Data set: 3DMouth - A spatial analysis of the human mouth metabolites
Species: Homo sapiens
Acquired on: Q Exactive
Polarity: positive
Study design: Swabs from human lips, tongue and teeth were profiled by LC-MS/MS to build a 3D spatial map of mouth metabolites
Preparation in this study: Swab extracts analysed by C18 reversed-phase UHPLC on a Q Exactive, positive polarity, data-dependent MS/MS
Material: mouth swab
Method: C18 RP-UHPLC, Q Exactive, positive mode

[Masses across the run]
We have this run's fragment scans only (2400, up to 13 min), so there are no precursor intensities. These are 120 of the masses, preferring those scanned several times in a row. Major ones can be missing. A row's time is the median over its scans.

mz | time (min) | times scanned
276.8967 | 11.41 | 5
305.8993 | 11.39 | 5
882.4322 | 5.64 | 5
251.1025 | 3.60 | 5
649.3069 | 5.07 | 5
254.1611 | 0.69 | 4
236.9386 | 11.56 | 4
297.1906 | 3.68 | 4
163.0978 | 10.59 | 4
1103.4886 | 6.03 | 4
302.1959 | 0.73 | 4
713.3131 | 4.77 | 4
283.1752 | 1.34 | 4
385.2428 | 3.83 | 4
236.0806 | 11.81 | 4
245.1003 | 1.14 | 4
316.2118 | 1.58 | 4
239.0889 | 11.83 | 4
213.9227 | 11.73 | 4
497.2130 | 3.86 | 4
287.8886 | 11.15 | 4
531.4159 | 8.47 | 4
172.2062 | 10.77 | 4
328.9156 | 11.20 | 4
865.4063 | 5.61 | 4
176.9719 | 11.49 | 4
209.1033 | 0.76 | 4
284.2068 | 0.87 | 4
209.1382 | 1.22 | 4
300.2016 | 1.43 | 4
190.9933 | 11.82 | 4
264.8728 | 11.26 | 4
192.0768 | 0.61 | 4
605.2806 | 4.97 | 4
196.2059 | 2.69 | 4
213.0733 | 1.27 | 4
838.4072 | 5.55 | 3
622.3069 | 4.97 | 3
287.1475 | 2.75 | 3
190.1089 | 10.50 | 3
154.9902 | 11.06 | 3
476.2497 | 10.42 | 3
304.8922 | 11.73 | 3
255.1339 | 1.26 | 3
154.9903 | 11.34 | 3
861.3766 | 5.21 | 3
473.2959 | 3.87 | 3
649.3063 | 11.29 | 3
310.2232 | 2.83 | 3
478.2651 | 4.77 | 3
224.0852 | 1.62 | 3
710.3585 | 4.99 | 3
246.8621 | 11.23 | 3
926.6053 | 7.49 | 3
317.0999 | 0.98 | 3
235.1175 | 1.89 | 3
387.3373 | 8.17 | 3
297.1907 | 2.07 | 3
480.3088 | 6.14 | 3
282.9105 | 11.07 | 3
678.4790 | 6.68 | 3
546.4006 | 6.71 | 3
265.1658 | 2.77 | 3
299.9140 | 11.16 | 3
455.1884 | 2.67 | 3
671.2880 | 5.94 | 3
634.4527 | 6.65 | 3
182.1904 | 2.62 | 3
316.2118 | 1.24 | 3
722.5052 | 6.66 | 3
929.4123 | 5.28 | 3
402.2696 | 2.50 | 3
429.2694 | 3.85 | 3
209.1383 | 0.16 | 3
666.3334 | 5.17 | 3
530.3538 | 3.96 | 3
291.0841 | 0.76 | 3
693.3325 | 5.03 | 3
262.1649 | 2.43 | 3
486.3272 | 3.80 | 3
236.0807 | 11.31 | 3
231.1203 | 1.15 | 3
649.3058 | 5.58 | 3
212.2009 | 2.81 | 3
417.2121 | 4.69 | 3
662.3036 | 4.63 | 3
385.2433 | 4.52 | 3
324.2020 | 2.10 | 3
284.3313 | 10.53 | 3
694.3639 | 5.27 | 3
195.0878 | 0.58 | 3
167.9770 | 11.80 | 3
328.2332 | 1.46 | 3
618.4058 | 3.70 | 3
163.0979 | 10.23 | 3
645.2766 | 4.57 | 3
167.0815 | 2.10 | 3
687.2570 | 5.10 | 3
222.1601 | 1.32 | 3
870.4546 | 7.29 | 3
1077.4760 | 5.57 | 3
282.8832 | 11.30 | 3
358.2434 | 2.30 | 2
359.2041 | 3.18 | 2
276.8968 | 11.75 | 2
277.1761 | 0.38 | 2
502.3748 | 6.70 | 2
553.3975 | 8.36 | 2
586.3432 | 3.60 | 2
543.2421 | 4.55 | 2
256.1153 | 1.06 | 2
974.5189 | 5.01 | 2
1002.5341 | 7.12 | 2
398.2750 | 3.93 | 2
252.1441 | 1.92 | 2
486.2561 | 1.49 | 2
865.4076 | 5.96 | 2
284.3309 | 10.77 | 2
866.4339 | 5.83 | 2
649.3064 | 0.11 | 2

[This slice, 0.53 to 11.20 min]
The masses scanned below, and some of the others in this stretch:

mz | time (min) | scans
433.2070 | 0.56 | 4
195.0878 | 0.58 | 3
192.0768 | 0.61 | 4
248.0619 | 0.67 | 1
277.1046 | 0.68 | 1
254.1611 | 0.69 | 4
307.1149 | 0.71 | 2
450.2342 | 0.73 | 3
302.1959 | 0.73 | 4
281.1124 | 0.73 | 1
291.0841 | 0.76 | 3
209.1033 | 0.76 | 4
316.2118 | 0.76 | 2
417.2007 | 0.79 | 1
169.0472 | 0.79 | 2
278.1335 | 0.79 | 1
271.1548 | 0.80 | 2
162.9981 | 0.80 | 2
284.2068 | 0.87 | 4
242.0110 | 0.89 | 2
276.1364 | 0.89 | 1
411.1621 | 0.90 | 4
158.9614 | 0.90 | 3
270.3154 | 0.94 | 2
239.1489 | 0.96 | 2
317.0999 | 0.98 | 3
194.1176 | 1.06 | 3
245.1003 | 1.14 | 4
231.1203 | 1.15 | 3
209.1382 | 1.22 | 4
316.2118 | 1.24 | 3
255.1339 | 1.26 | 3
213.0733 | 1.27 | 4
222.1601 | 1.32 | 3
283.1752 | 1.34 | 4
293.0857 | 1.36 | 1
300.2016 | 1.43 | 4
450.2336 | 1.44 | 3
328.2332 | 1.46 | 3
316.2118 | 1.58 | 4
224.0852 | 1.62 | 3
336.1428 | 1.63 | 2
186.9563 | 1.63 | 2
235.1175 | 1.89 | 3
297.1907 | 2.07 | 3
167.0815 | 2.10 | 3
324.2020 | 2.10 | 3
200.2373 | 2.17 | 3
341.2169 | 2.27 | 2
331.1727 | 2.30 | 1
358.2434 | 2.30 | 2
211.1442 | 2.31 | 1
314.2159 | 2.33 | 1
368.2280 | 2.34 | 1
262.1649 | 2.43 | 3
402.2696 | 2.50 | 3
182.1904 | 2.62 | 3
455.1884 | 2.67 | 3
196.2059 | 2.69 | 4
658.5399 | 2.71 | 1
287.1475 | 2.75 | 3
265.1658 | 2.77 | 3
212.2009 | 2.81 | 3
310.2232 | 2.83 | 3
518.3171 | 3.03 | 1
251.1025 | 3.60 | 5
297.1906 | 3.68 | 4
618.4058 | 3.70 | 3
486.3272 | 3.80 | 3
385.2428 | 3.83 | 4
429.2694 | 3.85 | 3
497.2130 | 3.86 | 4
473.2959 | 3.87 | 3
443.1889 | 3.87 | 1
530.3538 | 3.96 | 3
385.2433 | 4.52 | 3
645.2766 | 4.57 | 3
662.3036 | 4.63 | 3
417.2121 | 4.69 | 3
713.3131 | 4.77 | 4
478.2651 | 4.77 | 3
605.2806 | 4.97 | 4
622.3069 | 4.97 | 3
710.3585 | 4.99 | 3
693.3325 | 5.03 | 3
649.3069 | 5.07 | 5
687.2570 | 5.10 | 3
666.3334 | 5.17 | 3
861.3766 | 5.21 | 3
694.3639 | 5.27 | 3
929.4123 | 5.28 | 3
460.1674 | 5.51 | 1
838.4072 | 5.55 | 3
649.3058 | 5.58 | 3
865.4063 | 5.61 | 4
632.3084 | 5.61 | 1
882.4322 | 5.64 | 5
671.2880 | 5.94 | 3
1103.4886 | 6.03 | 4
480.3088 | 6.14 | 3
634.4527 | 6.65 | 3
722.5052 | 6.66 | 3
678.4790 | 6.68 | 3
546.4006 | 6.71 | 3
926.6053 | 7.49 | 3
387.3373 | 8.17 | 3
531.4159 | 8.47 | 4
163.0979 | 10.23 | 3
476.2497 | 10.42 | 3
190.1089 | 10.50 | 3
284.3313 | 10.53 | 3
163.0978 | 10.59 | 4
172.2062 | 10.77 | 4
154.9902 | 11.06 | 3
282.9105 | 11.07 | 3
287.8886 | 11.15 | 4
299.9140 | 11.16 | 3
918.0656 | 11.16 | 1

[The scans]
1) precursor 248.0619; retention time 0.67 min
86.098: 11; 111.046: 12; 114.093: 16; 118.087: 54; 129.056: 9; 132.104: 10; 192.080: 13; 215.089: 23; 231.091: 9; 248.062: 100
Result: Small ions: 129.056 C6H9O3+.

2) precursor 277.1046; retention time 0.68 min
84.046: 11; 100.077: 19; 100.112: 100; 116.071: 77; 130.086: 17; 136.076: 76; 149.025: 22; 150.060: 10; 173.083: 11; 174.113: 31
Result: Small ions: 116.071 C5H10NO2+, 100.112 C6H14N+.

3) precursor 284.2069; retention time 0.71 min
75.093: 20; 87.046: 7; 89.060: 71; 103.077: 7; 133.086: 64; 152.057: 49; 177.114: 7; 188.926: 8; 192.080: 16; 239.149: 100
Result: Tentative composition C12H30NO6+.
Peak formulas, by exact mass:
- m/z 89.060 C4H9O2+
- m/z 103.077 C5H11O2+
- m/z 239.149 C10H23O6+
Structure candidates for C12H26O6 [M+NH4]+, most likely first:
- 3,6,9,12,15-Pentaoxaheptadecan-1-ol, CCOCCOCCOCCOCCOCCO: 26%
- none of these: 74%

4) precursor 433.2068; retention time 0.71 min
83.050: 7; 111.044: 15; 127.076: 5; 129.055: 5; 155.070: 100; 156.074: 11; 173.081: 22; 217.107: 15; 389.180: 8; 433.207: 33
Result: Tentatively 1,4,7,14,17,20-hexaoxacyclohexacosane-8,13,21,26-tetrone, O=C1CCCCC(=O)OCCOCCOC(=O)CCCCC(=O)OCCOCCO1 (C20H32O10, [M+H]+). Class: Carboxylic acids and derivatives.
Peak formulas, by exact mass:
- m/z 83.050 C5H7O+
- m/z 111.044 C6H7O2+
- m/z 127.076 C7H11O2+
- m/z 129.055 C6H9O3+
- m/z 217.107 C10H17O5+
- m/z 389.180 C18H29O9+
- m/z 433.207 precursor
Structure candidates for C20H32O10 [M+H]+, most likely first:
- 1,4,7,14,17,20-hexaoxacyclohexacosane-8,13,21,26-tetrone, O=C1CCCCC(=O)OCCOCCOC(=O)CCCCC(=O)OCCOCCO1: 67%
- none of these: 33%

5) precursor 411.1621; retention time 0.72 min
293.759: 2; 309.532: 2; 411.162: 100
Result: The ion is C18H28NaO9+. Another ion of the same compound would help confirm this.

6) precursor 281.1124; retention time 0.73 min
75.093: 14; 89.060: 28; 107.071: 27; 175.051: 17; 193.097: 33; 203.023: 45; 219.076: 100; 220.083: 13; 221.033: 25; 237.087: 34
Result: Tentative composition C13H17N2O5+. A better scan would help confirm this.
Peak formulas, by exact mass:
- m/z 75.093 C3H11N2+
- m/z 89.060 C4H9O2+
- m/z 107.071 C4H11O3+
- m/z 175.051 C9H7N2O2+
- m/z 193.097 C10H13N2O2+
- m/z 219.076 C11H11N2O3+
- m/z 221.033 C10H7NO5+•
- m/z 237.087 C11H13N2O4+
Structure candidates for C13H18N2O6 [M+H-H2O]+, most likely first:
- Cc1ccc(NC(=O)OCCO)cc1NC(=O)OCCO: 16%
- none of these: 84%

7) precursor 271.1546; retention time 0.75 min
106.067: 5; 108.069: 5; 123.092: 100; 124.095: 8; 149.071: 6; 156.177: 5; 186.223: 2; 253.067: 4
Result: Tentative composition C15H19N4O+.
Peak formulas, by exact mass:
- m/z 123.092 C7H11N2+
- m/z 149.071 C8H9N2O+
Structure candidates for C15H18N4O [M+H]+, most likely first:
- 1,3-bis(5-amino-2-methylphenyl)urea, Cc1ccc(N)cc1NC(=O)Nc1cc(N)ccc1C: 45%
- 1,3-bis(3-amino-4-methylphenyl)urea, Cc1ccc(NC(=O)Nc2ccc(C)c(N)c2)cc1N: 5%
- 1,3-bis(3-amino-2-methylphenyl)urea, Cc1c(N)cccc1NC(=O)Nc1cccc(N)c1C: 3%
- none of these: 47%

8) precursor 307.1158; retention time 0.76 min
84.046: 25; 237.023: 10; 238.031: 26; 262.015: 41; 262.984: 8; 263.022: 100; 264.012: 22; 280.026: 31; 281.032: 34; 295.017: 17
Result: Unassigned.

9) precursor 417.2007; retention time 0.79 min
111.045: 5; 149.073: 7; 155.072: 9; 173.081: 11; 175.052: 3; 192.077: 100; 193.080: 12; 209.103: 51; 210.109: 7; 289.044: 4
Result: Tentative composition C18H25N8O4+. Another ion of the same compound would help confirm this.
Peak formulas, by exact mass:
- m/z 111.045 C6H7O2+
- m/z 192.077 C9H10N3O2+
- m/z 209.103 C9H13N4O2+
- m/z 289.044 C9H5N8O4+

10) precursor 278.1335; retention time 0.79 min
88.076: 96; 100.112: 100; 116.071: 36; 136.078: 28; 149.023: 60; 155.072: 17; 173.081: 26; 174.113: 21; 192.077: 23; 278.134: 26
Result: Small ions: 116.071 C5H10NO2+, 100.112 C6H14N+, 88.076 C4H10NO+.

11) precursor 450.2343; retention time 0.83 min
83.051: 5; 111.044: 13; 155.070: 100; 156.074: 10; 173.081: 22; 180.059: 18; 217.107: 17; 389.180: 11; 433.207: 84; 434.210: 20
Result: Likely 1,4,7,14,17,20-hexaoxacyclohexacosane-8,13,21,26-tetrone, O=C1CCCCC(=O)OCCOCCOC(=O)CCCCC(=O)OCCOCCO1 (C20H32O10, [M+NH4]+). Class: Carboxylic acids and derivatives.
Peak formulas, by exact mass:
- m/z 111.044 C6H7O2+
- m/z 217.107 C10H17O5+
- m/z 389.180 C18H29O9+
- m/z 433.207 C20H33O10+
Structure candidates for C20H32O10 [M+NH4]+, most likely first:
- 1,4,7,14,17,20-hexaoxacyclohexacosane-8,13,21,26-tetrone, O=C1CCCCC(=O)OCCOCCOC(=O)CCCCC(=O)OCCOCCO1: 74%
- none of these: 26%

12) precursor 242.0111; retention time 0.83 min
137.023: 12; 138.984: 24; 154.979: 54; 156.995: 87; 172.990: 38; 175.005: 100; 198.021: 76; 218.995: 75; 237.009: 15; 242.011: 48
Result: Likely iron adduct ion: FeC8H12NO4+.

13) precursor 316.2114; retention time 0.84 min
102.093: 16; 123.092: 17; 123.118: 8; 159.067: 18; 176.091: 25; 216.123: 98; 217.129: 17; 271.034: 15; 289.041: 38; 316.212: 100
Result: Likely formula C16H29NO5 ([M+H]+, ion C16H30NO5+). A better scan would help confirm this.
Peak formulas, by exact mass:
- m/z 102.093 C5H12NO+
- m/z 123.118 C9H15+
- m/z 176.091 C7H14NO4+
- m/z 216.123 C10H18NO4+
- m/z 316.212 precursor
Structure candidates for C16H29NO5 [M+H]+, most likely first:
- COC(=O)CCC(=O)OCCN1C(C)(C)CC(O)CC1(C)C: 19%
- none of these: 81%

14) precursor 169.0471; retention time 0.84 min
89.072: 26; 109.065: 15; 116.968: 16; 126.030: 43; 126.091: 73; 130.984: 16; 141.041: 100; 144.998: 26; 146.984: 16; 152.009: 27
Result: Tentative composition C6H10NaO4+. A better scan would help confirm this.

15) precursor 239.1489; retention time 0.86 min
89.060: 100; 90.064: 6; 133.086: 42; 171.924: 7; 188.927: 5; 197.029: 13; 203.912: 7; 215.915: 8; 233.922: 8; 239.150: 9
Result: Tentatively pentaethylene glycol, OCCOCCOCCOCCOCCO or a related isomer (C10H22O6, [M+H]+). Class: Organooxygen compounds.
Peak formulas, by exact mass:
- m/z 89.060 C4H9O2+
- m/z 239.150 precursor
Structure candidates for C10H22O6 [M+H]+, most likely first:
- pentaethylene glycol, OCCOCCOCCOCCOCCO: 43%
- 2-[2-[1-[2-(2-hydroxyethoxy)ethoxy]ethoxy]ethoxy]ethanol, CC(OCCOCCO)OCCOCCO: 3%
- none of these: 54%

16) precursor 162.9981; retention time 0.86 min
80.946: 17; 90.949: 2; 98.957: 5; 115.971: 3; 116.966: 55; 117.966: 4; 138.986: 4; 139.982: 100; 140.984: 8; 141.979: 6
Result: Likely inorganic or metal-containing ion.

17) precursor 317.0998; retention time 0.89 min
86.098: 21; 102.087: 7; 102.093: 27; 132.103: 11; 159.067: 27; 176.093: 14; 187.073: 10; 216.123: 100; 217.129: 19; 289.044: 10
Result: Small ions: 132.103 C6H14NO2+.

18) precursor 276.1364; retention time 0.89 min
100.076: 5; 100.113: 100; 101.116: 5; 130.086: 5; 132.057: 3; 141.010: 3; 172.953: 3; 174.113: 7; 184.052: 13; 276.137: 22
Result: Small ions: 100.113 C6H14N+. Ranked ion formulas (unconfirmed): C12H23NO4P+ 0.27.

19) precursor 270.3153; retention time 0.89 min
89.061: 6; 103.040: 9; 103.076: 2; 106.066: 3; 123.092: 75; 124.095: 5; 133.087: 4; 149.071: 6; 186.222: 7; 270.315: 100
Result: Tentative composition C18H40N+. A better scan would help confirm this.

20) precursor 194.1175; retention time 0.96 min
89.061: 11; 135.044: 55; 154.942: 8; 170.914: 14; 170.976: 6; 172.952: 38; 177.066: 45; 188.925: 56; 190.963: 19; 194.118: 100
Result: The ion is C11H16NO2+.

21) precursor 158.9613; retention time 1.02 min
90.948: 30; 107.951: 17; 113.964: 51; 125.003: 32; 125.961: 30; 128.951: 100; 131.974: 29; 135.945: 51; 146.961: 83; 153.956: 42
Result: Likely salt cluster ion.

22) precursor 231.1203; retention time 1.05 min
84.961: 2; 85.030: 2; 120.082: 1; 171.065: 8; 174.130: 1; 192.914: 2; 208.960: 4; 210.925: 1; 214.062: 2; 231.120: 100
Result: Tentative composition C9H20NaO5+. Another ion of the same compound would help confirm this.

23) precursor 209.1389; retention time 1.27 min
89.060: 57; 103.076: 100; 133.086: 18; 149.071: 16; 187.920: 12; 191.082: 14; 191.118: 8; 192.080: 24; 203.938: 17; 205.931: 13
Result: Likely COCCOCCOCCOCCO (C9H20O5, [M+H]+). Class: Organooxygen compounds.
Peak formulas, by exact mass:
- m/z 89.060 C4H9O2+
- m/z 103.076 C5H11O2+ from *CCOCCOC
Structure candidates for C9H20O5 [M+H]+, most likely first:
- COCCOCCOCCOCCO: 74%
- none of these: 26%

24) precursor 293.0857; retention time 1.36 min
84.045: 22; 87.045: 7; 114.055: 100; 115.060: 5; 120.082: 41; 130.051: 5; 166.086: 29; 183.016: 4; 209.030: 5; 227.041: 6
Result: Small ions: 130.051 C5H8NO3+, 114.055 C5H8NO2+, 87.045 C4H7O2+, 84.045 C4H6NO+. Often a marker: 84.045 (glutamate or glutamine fragment); isomers are possible.

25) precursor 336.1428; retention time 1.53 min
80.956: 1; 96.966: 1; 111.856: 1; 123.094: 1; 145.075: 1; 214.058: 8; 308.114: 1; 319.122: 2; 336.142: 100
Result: Tentative composition C16H19N5NaO2+. A better scan would help confirm this.
Peak formulas, by exact mass:
- m/z 145.075 C7H10N2Na+
- m/z 214.058 C9H9N3NaO2+
- m/z 308.114 C14H15N5NaO2+
- m/z 336.142 precursor

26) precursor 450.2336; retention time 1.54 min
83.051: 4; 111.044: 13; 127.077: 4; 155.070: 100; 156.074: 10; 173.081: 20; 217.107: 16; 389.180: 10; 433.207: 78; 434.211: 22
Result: Likely 1,4,7,14,17,20-hexaoxacyclohexacosane-8,13,21,26-tetrone, O=C1CCCCC(=O)OCCOCCOC(=O)CCCCC(=O)OCCOCCO1 (C20H32O10, [M+NH4]+). Class: Carboxylic acids and derivatives.
Peak formulas, by exact mass:
- m/z 111.044 C6H7O2+
- m/z 217.107 C10H17O5+
- m/z 389.180 C18H29O9+
- m/z 433.207 C20H33O10+
Structure candidates for C20H32O10 [M+NH4]+, most likely first:
- 1,4,7,14,17,20-hexaoxacyclohexacosane-8,13,21,26-tetrone, O=C1CCCCC(=O)OCCOCCOC(=O)CCCCC(=O)OCCOCCO1: 74%
- none of these: 26%

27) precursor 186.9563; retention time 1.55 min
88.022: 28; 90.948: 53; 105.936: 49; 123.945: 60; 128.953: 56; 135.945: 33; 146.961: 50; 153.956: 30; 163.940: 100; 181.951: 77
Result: Likely inorganic or metal-containing ion.

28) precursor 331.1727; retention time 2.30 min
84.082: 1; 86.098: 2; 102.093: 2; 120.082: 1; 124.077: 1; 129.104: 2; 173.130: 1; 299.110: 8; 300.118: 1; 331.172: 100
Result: Small ions: 124.077 C7H10NO+, 120.082 C8H10N+, 86.098 C5H12N+, 84.082 C5H10N+. Often a marker: 86.098 (leucine or isoleucine immonium); isomers are possible.

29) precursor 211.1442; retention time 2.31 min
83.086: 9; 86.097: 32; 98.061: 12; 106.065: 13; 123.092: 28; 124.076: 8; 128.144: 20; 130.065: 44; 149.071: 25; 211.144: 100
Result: Likely formula C11H18N2O2 ([M+H]+, ion C11H19N2O2+).
Peak formulas, by exact mass:
- m/z 83.086 C6H11+
- m/z 86.097 C5H12N+
- m/z 98.061 C5H8NO+
- m/z 106.065 C7H8N+
- m/z 123.092 C7H11N2+
- m/z 124.076 C7H10NO+
- m/z 128.144 C8H18N+
- m/z 130.065 C9H8N+
- m/z 149.071 C8H9N2O+
- m/z 211.144 precursor

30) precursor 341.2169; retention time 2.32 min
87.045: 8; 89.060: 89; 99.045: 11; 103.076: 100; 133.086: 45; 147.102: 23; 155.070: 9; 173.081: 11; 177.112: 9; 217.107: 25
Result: Tentatively COCCOCCOCCOCCOCCOCCOCCO or a related isomer (C15H32O8, [M+H]+).
Peak formulas, by exact mass:
- m/z 87.045 C4H7O2+
- m/z 89.060 C4H9O2+
- m/z 99.045 C5H7O2+
- m/z 103.076 C5H11O2+
- m/z 147.102 C7H15O3+
- m/z 177.112 C8H17O4+
Structure candidates for C15H32O8 [M+H]+, most likely first:
- COCCOCCOCCOCCOCCOCCOCCO: 40%
- none of these: 60%

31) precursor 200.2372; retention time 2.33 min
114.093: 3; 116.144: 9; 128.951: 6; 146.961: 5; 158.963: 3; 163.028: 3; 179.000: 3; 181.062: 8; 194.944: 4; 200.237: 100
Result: Tentative composition C13H30N+.

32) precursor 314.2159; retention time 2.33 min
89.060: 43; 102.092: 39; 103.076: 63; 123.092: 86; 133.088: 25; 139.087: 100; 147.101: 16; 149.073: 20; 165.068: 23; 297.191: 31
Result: Tentative composition C13H32NO7+. Much of the strong signal is not assigned to this ion.

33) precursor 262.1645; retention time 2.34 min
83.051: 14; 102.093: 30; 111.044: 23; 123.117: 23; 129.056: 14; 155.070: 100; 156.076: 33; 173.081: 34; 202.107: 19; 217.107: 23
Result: Tentative composition C12H24NO5+. A better scan would help confirm this.

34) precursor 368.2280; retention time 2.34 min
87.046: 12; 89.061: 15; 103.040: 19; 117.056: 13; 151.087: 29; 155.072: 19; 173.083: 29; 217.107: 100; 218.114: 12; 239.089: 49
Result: Small ions: 103.040 C4H7O3+.

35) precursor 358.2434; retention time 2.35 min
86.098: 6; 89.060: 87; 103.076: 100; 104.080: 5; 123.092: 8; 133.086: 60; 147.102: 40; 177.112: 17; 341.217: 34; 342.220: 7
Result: Likely COCCOCCOCCOCCOCCOCCOCCO (C15H32O8, [M+NH4]+). Class: Organooxygen compounds.
Peak formulas, by exact mass:
- m/z 89.060 C4H9O2+
- m/z 103.076 C5H11O2+ from *CCOCCOC
- m/z 147.102 C7H15O3+ from *CCOCCOCCOC
- m/z 177.112 C8H17O4+
- m/z 341.217 C15H33O8+
Structure candidates for C15H32O8 [M+NH4]+, most likely first:
- COCCOCCOCCOCCOCCOCCOCCO: 76%
- none of these: 24%

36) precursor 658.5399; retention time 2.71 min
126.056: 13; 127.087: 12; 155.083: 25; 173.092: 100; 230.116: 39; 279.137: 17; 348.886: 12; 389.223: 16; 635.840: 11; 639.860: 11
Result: Small ions: 127.087 C6H11N2O+, 126.056 C6H8NO2+.

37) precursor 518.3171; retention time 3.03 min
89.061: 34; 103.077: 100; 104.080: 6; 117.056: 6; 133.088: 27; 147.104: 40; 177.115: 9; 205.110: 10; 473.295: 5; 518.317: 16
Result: Tentative composition C22H48NO12+. The call may need more than this one scan. Much of the strong signal is not assigned to this ion.

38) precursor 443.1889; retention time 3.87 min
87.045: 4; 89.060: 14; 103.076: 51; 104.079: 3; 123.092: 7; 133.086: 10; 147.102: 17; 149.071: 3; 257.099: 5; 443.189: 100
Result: Likely formula C19H32O10 ([M+Na]+, ion C19H32NaO10+). Class: Carboxylic acids and derivatives. Another ion of the same compound would help confirm this.
Peak formulas, by exact mass:
- m/z 87.045 C4H7O2+
- m/z 89.060 C4H9O2+
- m/z 103.076 C5H11O2+
- m/z 147.102 C7H15O3+
- m/z 257.099 C10H18NaO6+
- m/z 443.189 precursor

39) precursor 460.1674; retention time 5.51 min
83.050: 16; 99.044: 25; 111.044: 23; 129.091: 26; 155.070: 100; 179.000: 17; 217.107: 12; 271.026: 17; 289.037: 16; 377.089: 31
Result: Small ions: 83.050 C5H7O+.

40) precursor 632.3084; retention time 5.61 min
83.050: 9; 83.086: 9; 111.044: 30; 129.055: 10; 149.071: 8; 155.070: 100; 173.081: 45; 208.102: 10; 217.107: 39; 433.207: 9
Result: Small ions: 83.086 C6H11+, 83.050 C5H7O+.

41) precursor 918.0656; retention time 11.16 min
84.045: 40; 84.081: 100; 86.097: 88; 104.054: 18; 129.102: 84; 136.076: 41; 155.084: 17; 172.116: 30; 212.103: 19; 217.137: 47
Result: Small ions: 86.097 C5H12N+, 84.081 C5H10N+, 84.045 C4H6NO+. Often a marker: 86.097 (leucine or isoleucine immonium), 84.081 (lysine or pipecolate immonium), 84.045 (glutamate or glutamine fragment); isomers are possible.

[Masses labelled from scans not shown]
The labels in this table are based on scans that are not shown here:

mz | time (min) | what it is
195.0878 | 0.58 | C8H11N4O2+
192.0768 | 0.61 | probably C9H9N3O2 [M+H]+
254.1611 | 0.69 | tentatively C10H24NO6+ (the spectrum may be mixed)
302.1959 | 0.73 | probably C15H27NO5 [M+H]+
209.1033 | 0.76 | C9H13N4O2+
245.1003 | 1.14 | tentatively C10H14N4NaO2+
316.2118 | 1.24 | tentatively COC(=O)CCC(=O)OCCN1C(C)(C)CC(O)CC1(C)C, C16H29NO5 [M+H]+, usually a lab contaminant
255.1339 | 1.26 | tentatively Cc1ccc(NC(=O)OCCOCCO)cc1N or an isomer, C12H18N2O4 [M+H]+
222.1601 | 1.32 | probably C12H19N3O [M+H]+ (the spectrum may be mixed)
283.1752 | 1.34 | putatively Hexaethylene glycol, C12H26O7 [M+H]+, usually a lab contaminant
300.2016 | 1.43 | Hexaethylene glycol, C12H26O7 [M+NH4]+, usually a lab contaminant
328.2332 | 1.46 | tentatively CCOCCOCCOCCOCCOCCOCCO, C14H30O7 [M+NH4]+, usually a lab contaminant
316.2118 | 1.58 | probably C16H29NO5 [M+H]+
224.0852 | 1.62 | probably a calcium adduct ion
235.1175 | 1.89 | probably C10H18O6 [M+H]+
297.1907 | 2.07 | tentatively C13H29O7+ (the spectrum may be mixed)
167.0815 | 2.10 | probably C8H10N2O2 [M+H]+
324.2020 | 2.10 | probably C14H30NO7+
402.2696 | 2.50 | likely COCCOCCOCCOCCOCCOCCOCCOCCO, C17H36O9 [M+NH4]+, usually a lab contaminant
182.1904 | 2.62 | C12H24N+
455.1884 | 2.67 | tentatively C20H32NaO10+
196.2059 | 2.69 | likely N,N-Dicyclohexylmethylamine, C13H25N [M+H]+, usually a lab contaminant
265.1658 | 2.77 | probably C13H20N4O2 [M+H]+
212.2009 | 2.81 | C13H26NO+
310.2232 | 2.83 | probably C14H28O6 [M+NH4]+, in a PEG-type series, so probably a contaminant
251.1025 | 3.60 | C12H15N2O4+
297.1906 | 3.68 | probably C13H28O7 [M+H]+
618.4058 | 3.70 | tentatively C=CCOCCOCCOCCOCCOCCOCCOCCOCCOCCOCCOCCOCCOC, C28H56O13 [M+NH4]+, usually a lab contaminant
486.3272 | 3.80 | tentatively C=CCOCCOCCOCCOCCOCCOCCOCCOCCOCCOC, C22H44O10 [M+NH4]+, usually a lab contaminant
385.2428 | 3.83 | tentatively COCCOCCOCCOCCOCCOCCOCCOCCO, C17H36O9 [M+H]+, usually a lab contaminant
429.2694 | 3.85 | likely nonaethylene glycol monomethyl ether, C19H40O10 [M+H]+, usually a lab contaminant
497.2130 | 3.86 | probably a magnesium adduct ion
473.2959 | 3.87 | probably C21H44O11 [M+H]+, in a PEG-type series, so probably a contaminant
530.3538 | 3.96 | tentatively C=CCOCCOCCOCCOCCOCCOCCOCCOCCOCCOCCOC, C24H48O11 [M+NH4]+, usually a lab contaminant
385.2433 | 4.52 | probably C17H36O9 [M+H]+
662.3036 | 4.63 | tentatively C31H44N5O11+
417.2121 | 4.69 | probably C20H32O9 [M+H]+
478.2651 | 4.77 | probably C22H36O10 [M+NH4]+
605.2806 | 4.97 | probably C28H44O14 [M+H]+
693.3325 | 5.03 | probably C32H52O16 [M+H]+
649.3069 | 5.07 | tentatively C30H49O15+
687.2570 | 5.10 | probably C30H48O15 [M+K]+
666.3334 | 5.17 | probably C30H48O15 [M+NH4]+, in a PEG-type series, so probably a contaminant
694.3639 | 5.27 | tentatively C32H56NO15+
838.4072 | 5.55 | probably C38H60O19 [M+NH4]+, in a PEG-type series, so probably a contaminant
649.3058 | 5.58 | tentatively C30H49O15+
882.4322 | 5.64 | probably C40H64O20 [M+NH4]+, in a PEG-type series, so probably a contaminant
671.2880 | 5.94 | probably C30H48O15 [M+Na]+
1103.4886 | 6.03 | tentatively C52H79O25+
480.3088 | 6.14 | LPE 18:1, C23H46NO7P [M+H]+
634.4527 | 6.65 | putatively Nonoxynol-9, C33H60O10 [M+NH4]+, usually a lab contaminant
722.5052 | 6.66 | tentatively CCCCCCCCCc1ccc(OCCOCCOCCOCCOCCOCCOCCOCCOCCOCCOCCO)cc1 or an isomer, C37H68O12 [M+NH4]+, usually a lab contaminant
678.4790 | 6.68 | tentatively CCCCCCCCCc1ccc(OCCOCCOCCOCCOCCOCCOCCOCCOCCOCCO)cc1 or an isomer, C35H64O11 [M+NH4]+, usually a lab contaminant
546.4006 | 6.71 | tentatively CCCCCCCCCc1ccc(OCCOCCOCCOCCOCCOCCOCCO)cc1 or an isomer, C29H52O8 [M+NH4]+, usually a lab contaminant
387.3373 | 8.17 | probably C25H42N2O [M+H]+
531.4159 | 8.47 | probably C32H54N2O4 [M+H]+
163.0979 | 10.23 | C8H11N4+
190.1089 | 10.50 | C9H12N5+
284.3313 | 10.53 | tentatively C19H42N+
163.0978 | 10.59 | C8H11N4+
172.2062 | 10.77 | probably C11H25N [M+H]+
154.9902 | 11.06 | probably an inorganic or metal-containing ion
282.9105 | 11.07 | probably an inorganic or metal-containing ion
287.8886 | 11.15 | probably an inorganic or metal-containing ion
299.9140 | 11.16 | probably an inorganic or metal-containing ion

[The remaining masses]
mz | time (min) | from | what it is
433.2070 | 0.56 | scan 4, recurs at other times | tentatively 1,4,7,14,17,20-hexaoxacyclohexacosane-8,13,21,26-tetrone, C20H32O10 [M+H]+, usually a lab contaminant (perhaps background, or a peak's tail)
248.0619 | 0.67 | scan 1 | not assigned
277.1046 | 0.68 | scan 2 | not assigned
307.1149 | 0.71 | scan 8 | not assigned
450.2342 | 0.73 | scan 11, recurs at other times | likely 1,4,7,14,17,20-hexaoxacyclohexacosane-8,13,21,26-tetrone, C20H32O10 [M+NH4]+, usually a lab contaminant (perhaps background, or a peak's tail)
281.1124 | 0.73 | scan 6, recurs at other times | tentatively C13H17N2O5+ (perhaps background, or a peak's tail)
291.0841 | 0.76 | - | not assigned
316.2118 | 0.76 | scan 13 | probably C16H29NO5 [M+H]+
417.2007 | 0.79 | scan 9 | tentatively C18H25N8O4+
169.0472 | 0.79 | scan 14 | tentatively C6H10NaO4+
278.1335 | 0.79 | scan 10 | not assigned
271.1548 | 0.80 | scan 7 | tentatively C15H19N4O+
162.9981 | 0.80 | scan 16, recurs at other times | probably an inorganic or metal-containing ion (perhaps background, or a peak's tail)
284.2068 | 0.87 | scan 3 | tentatively C12H30NO6+
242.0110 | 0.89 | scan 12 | probably an iron adduct ion
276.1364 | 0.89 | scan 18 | not assigned
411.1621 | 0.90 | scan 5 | probably C18H28NaO9+
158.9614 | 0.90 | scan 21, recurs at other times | probably a salt cluster ion (perhaps background, or a peak's tail)
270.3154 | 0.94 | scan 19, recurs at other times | tentatively C18H40N+ (perhaps background, or a peak's tail)
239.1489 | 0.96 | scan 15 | tentatively pentaethylene glycol or an isomer, C10H22O6 [M+H]+, usually a lab contaminant
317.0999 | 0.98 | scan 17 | not assigned
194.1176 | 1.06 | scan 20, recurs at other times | probably C11H16NO2+ (perhaps background, or a peak's tail)
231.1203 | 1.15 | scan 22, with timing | probably [M+Na]+ of the molecule that gives 209.1382 (likely COCCOCCOCCOCCO), usually a lab contaminant
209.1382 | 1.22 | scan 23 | likely COCCOCCOCCOCCO, C9H20O5 [M+H]+, usually a lab contaminant
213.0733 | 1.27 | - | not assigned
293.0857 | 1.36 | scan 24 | not assigned
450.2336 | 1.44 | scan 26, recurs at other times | likely 1,4,7,14,17,20-hexaoxacyclohexacosane-8,13,21,26-tetrone, C20H32O10 [M+NH4]+, usually a lab contaminant (perhaps background, or a peak's tail)
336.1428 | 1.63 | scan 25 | tentatively C16H19N5NaO2+
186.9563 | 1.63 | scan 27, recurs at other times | probably an inorganic or metal-containing ion (perhaps background, or a peak's tail)
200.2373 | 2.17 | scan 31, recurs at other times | tentatively C13H30N+ (perhaps background, or a peak's tail)
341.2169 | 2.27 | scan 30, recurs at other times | tentatively COCCOCCOCCOCCOCCOCCOCCO or an isomer, C15H32O8 [M+H]+, usually a lab contaminant (perhaps background, or a peak's tail)
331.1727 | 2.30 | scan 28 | not assigned
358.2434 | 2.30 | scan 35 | likely COCCOCCOCCOCCOCCOCCOCCO, C15H32O8 [M+NH4]+, usually a lab contaminant
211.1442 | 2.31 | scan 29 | probably C11H18N2O2 [M+H]+
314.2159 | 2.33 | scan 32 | tentatively C13H32NO7+ (the spectrum may be mixed), in a PEG-type series, so probably a contaminant
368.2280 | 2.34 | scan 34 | not assigned
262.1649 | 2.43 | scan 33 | tentatively C12H24NO5+, in a PEG-type series, so probably a contaminant
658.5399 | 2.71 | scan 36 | not assigned
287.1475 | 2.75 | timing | probably [M+Na]+ of the molecule that gives 265.1658 (C13H20N4O2)
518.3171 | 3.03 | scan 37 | tentatively C22H48NO12+ (the spectrum may be mixed), in a PEG-type series, so probably a contaminant
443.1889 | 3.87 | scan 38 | probably C19H32O10 [M+Na]+
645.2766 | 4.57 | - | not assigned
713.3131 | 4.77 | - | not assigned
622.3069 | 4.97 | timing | probably [M+NH4]+ of the molecule that gives 605.2806 (C28H44O14)
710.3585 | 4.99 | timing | probably [M+NH4]+ of the molecule that gives 693.3325 (C32H52O16)
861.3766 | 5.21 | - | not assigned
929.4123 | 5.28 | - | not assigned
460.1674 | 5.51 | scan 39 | not assigned
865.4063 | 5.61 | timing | probably [M+H]+ of the molecule that gives 882.4322 (C40H64O20), in a PEG-type series, so probably a contaminant
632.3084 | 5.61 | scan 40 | not assigned
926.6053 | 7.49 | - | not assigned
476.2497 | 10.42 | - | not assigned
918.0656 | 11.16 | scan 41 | not assigned

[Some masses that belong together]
- At 1.22 min, 2 masses probably come from one molecule, likely COCCOCCOCCOCCO (C9H20O5), usually a lab contaminant: 209.1382 [M+H]+ and 231.1203 [M+Na]+.
- At 2.77 min, 2 masses probably come from one molecule, C13H20N4O2: 265.1658 [M+H]+ and 287.1475 [M+Na]+.
- At 4.97 min, 2 masses probably come from one molecule, C28H44O14: 605.2806 [M+H]+ and 622.3069 [M+NH4]+.
- At 5.03 min, 2 masses probably come from one molecule, C32H52O16: 693.3325 [M+H]+ and 710.3585 [M+NH4]+.
- At 5.64 min, 2 masses probably come from one molecule, C40H64O20, in a PEG-type series, so probably a contaminant: 882.4322 [M+NH4]+ and 865.4063 [M+H]+.